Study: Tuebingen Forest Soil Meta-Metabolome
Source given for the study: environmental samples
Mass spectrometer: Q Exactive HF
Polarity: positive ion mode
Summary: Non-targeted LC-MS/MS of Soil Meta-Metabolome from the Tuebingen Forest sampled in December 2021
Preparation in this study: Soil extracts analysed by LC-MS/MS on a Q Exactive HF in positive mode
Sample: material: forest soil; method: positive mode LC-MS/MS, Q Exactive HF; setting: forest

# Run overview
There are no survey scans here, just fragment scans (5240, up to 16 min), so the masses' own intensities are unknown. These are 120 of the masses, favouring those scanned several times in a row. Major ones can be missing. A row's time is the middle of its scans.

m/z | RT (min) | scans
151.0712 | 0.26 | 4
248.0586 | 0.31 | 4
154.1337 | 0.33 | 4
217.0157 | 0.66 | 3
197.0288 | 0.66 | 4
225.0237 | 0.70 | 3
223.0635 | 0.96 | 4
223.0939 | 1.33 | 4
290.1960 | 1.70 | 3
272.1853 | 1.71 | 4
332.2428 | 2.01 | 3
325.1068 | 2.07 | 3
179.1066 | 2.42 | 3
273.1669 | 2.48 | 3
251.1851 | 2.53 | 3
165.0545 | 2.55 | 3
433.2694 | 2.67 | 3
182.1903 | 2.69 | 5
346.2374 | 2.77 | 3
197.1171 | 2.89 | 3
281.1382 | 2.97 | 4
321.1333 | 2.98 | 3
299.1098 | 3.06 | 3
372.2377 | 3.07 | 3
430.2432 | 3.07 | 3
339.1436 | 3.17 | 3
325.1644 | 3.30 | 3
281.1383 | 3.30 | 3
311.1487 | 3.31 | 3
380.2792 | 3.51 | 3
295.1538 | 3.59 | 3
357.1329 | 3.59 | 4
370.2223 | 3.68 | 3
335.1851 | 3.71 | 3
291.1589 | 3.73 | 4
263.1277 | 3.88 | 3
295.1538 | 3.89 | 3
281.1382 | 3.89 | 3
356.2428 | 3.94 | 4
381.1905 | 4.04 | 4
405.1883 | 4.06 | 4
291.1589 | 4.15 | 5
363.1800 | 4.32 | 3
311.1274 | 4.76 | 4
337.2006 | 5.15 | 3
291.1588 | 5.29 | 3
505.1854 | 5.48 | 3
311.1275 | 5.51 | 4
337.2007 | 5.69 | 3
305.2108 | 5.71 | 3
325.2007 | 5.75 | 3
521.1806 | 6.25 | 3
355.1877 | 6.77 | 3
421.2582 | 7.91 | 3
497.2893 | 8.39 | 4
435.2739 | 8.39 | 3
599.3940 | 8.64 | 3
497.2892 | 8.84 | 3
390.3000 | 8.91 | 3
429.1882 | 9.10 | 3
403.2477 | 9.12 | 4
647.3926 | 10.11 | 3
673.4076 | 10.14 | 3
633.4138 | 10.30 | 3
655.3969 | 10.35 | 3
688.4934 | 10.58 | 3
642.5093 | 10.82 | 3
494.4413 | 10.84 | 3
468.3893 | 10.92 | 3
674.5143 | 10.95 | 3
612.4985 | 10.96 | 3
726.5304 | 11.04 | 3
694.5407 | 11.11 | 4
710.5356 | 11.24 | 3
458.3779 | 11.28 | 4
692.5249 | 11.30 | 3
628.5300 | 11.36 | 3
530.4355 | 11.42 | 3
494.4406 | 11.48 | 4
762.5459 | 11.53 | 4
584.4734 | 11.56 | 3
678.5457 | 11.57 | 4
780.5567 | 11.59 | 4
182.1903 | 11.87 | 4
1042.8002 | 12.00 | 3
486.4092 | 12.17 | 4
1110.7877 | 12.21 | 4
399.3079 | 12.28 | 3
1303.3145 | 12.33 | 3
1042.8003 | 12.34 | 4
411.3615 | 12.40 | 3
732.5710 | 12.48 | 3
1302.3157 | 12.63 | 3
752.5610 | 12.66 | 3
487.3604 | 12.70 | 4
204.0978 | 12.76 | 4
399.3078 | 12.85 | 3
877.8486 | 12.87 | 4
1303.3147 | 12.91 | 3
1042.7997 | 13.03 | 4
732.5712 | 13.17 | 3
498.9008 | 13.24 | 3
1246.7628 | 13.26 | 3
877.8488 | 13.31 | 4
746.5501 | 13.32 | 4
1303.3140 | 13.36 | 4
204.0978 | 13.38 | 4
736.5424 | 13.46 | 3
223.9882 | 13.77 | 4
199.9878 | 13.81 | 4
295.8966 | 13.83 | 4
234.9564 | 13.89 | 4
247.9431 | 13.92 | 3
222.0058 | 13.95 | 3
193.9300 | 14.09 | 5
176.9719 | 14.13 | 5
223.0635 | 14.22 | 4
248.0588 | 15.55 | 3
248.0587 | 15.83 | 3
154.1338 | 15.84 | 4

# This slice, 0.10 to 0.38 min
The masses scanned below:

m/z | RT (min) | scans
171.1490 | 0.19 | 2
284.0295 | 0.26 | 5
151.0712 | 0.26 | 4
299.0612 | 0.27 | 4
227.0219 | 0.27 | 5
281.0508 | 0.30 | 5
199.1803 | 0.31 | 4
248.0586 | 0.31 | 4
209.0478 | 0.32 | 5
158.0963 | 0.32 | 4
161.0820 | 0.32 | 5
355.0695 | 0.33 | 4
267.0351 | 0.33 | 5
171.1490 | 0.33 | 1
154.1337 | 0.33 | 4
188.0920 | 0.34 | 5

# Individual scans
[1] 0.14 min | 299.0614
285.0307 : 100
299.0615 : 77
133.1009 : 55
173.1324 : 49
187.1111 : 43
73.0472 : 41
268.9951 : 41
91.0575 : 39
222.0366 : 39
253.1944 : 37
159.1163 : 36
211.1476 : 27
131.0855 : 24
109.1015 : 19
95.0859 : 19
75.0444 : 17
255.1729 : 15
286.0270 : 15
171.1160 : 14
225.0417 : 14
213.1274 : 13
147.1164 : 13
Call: Low-mass fragments fit 95.0859 C7H11+, 75.0444 C3H7O2+.

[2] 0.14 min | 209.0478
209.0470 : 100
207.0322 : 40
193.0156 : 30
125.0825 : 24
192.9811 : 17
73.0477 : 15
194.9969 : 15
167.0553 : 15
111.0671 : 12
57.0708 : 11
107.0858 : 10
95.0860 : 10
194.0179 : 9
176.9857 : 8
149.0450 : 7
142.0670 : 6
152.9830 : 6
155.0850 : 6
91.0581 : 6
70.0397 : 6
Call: Low-mass fragments fit 149.0450 C5H9O5+, 70.0397 C2H4N3+.

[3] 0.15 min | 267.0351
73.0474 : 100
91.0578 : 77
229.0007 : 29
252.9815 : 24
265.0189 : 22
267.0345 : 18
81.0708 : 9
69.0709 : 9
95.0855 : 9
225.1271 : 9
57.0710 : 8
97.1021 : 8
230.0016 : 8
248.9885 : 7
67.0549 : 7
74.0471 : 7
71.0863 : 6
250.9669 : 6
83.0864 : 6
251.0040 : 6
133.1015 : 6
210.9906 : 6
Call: Unassigned.

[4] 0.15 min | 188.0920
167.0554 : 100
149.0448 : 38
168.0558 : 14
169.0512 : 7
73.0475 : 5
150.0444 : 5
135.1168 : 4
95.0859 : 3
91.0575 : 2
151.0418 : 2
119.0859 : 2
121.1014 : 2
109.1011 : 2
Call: Likely siloxane background ion.

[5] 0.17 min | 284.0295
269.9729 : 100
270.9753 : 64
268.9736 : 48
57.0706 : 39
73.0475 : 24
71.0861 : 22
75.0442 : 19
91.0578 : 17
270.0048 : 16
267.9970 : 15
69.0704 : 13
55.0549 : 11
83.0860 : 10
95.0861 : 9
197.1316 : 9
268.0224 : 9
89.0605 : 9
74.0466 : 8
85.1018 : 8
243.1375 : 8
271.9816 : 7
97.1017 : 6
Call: Low-mass fragments fit 83.0860 C6H11+, 75.0442 C3H7O2+, 71.0861 C5H11+, 69.0704 C5H9+.

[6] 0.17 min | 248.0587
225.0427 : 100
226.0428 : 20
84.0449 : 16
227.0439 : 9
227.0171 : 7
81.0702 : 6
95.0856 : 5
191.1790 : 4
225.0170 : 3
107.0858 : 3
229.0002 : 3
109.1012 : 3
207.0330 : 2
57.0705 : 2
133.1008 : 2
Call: Likely siloxane background ion.

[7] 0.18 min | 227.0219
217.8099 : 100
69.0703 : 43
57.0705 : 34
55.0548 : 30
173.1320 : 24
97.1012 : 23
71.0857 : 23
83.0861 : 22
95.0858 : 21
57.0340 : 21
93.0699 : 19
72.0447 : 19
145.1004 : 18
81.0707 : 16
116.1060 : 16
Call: Low-mass fragments fit 72.0447 C3H6NO+, 71.0857 C5H11+, 69.0703 C5H9+, 57.0340 C3H5O+.

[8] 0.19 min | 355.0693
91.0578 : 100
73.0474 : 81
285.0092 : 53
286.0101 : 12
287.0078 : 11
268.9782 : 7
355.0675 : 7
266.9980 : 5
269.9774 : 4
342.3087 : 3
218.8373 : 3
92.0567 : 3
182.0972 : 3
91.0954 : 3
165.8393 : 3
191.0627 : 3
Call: Likely siloxane background ion.

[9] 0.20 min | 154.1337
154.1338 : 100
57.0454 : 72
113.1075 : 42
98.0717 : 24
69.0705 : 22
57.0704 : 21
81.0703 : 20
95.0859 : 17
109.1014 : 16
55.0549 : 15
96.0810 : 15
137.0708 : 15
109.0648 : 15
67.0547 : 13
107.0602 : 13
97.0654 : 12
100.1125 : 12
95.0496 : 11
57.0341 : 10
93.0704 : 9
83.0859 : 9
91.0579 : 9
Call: Precursor loses C4H8 to 98.0717. Tentative composition C8H16N3+.

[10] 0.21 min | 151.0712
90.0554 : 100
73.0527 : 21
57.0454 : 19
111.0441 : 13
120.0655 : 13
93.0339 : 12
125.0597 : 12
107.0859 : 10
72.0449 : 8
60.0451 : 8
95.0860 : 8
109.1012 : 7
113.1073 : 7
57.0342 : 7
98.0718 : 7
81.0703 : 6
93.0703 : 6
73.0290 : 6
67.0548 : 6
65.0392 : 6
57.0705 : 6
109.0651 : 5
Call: Tentative composition C4H11N2O4+.

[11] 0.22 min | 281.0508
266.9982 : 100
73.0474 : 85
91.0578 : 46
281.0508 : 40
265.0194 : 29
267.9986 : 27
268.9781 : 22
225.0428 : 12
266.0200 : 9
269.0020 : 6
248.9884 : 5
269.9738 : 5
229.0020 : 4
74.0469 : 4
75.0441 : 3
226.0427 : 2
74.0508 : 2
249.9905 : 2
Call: Likely siloxane background ion.

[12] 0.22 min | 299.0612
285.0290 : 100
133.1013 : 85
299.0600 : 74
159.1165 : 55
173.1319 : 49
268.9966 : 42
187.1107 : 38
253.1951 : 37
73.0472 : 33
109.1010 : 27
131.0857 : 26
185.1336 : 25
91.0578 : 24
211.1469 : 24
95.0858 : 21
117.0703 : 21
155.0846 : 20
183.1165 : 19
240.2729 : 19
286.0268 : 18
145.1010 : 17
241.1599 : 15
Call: Low-mass fragments fit 95.0858 C7H11+.

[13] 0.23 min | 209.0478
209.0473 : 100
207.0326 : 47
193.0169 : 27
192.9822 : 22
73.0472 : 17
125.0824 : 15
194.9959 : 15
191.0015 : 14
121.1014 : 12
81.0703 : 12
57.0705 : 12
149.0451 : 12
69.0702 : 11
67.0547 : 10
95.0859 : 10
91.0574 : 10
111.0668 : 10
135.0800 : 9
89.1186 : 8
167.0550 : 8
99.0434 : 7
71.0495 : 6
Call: Low-mass fragments fit 111.0668 C4H7N4+, 81.0703 C6H9+, 71.0495 C4H7O+, 69.0702 C5H9+, 67.0547 C5H7+.

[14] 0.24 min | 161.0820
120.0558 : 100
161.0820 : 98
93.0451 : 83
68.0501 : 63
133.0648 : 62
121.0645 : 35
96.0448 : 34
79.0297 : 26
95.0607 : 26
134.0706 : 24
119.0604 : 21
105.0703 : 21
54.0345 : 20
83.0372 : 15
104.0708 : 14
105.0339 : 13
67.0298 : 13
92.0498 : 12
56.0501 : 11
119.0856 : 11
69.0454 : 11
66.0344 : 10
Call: Composition C8H9N4+; not identified further.

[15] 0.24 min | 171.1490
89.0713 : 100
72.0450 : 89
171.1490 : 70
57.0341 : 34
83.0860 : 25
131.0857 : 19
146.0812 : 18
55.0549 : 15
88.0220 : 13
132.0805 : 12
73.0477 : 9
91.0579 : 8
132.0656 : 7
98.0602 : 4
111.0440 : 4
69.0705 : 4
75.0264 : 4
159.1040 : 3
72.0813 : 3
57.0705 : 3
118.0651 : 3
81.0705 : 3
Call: Ion C9H19N2O+, likely [M+H]+ of C9H18N2O; structure open.

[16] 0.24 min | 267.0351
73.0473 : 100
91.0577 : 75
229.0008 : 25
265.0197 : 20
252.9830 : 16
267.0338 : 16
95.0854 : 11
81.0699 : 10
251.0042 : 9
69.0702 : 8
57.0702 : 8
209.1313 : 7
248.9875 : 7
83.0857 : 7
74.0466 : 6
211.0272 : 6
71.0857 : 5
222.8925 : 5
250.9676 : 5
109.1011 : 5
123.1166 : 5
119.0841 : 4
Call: Low-mass fragments fit 57.0702 C4H9+.

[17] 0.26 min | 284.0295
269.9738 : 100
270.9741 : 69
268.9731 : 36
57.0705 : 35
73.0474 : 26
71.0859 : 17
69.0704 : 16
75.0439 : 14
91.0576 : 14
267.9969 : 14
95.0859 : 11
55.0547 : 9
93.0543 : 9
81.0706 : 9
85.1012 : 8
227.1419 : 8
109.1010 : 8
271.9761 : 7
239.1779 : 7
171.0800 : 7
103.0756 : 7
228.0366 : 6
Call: Low-mass fragments fit 93.0543 C3H9O3+, 75.0439 C3H7O2+, 71.0859 C5H11+, 69.0704 C5H9+, 55.0547 C4H7+.

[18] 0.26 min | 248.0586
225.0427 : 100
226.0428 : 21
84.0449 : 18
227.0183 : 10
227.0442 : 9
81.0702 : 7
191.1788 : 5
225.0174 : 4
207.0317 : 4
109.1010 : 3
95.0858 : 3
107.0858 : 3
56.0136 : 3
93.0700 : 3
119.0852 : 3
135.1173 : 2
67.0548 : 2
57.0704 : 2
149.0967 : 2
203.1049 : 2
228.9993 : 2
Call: Likely siloxane background ion.

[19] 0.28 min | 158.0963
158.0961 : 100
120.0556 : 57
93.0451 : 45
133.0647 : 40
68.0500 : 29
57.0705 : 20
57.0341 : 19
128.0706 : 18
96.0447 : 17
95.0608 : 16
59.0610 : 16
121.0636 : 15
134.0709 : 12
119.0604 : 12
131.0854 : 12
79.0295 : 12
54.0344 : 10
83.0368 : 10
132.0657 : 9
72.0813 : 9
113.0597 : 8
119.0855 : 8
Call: Low-mass fragments fit 68.0500 C4H6N+.

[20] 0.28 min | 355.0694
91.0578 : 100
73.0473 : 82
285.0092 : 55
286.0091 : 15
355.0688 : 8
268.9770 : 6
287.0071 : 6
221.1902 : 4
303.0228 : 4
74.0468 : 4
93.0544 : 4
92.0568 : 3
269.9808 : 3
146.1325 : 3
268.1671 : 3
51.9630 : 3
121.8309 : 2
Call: Likely siloxane background ion.

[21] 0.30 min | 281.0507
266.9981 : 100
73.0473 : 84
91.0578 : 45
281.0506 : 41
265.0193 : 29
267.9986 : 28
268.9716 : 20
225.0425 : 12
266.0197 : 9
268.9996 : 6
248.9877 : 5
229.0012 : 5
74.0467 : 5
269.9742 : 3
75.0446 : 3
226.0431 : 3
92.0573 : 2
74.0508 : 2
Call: Likely siloxane background ion.

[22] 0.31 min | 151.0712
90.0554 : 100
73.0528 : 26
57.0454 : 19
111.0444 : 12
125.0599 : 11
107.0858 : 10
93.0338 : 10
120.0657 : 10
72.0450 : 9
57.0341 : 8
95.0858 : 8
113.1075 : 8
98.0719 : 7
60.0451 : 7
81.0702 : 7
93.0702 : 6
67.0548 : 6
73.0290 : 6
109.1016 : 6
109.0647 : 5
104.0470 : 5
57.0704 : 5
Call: Tentative composition C4H11N2O4+.

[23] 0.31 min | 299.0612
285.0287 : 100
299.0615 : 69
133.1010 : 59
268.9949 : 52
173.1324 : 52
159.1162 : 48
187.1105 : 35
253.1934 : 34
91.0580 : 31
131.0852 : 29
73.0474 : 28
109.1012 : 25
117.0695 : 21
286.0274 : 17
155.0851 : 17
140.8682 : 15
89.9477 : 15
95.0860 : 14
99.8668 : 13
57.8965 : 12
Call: Low-mass fragments fit 95.0860 C7H11+.

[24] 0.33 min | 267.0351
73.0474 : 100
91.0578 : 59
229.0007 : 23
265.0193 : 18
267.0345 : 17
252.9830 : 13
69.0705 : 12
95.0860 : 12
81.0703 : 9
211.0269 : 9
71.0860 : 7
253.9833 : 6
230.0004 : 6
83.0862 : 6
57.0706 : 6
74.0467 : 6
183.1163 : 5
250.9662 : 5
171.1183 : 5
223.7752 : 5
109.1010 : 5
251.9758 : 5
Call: Unassigned.

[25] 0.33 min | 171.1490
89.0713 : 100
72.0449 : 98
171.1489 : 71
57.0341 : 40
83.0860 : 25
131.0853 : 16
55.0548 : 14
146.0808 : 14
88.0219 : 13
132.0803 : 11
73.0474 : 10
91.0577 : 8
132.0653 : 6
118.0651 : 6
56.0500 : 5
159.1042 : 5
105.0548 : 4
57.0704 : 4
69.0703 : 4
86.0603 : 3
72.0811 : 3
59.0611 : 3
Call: Ion C9H19N2O+, likely [M+H]+ of C9H18N2O; structure open.

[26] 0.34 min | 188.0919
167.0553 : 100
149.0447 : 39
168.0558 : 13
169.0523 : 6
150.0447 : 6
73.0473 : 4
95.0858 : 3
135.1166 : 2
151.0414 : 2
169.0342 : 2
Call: Likely siloxane background ion.

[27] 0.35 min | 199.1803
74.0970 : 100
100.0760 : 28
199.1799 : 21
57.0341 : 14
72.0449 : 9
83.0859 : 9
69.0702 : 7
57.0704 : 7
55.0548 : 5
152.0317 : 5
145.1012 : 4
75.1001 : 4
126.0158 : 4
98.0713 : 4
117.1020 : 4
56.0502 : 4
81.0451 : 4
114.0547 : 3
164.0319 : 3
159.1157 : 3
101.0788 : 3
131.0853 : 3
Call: Ion C11H23N2O+, likely [M+H]+ of C11H22N2O; structure open. Class: Organic carbonic acids and derivatives.
Structure candidates for C11H22N2O [M+H]+, most likely first: 3-cyclohexyl-1,1-diethylurea, CCN(CC)C(=O)NC1CCCCC1: 20%; none of these: 80%

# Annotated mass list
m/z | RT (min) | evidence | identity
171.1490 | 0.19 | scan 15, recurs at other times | probably C9H18N2O [M+H]+ (perhaps background, or a peak's tail)
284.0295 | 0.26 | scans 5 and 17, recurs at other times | unassigned (perhaps background, or a peak's tail)
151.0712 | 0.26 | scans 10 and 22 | tentatively C4H11N2O4+
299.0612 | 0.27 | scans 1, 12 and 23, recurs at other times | unassigned (perhaps background, or a peak's tail)
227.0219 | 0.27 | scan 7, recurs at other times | unassigned (perhaps background, or a peak's tail)
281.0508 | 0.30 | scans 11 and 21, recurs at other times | probably a siloxane background ion (perhaps background, or a peak's tail)
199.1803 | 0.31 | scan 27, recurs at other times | probably C11H22N2O [M+H]+ (perhaps background, or a peak's tail)
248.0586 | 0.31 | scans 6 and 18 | probably a siloxane background ion
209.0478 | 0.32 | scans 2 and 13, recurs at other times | unassigned (perhaps background, or a peak's tail)
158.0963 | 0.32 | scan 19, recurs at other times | unassigned (perhaps background, or a peak's tail)
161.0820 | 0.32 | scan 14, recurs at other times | C8H9N4+ (perhaps background, or a peak's tail)
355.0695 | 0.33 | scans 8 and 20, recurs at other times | probably a siloxane background ion (perhaps background, or a peak's tail)
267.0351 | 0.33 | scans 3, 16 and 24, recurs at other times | unassigned (perhaps background, or a peak's tail)
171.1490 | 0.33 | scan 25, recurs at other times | probably C9H18N2O [M+H]+ (perhaps background, or a peak's tail)
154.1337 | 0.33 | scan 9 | tentatively C8H16N3+
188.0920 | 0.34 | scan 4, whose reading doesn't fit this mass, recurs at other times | unassigned (perhaps background, or a peak's tail)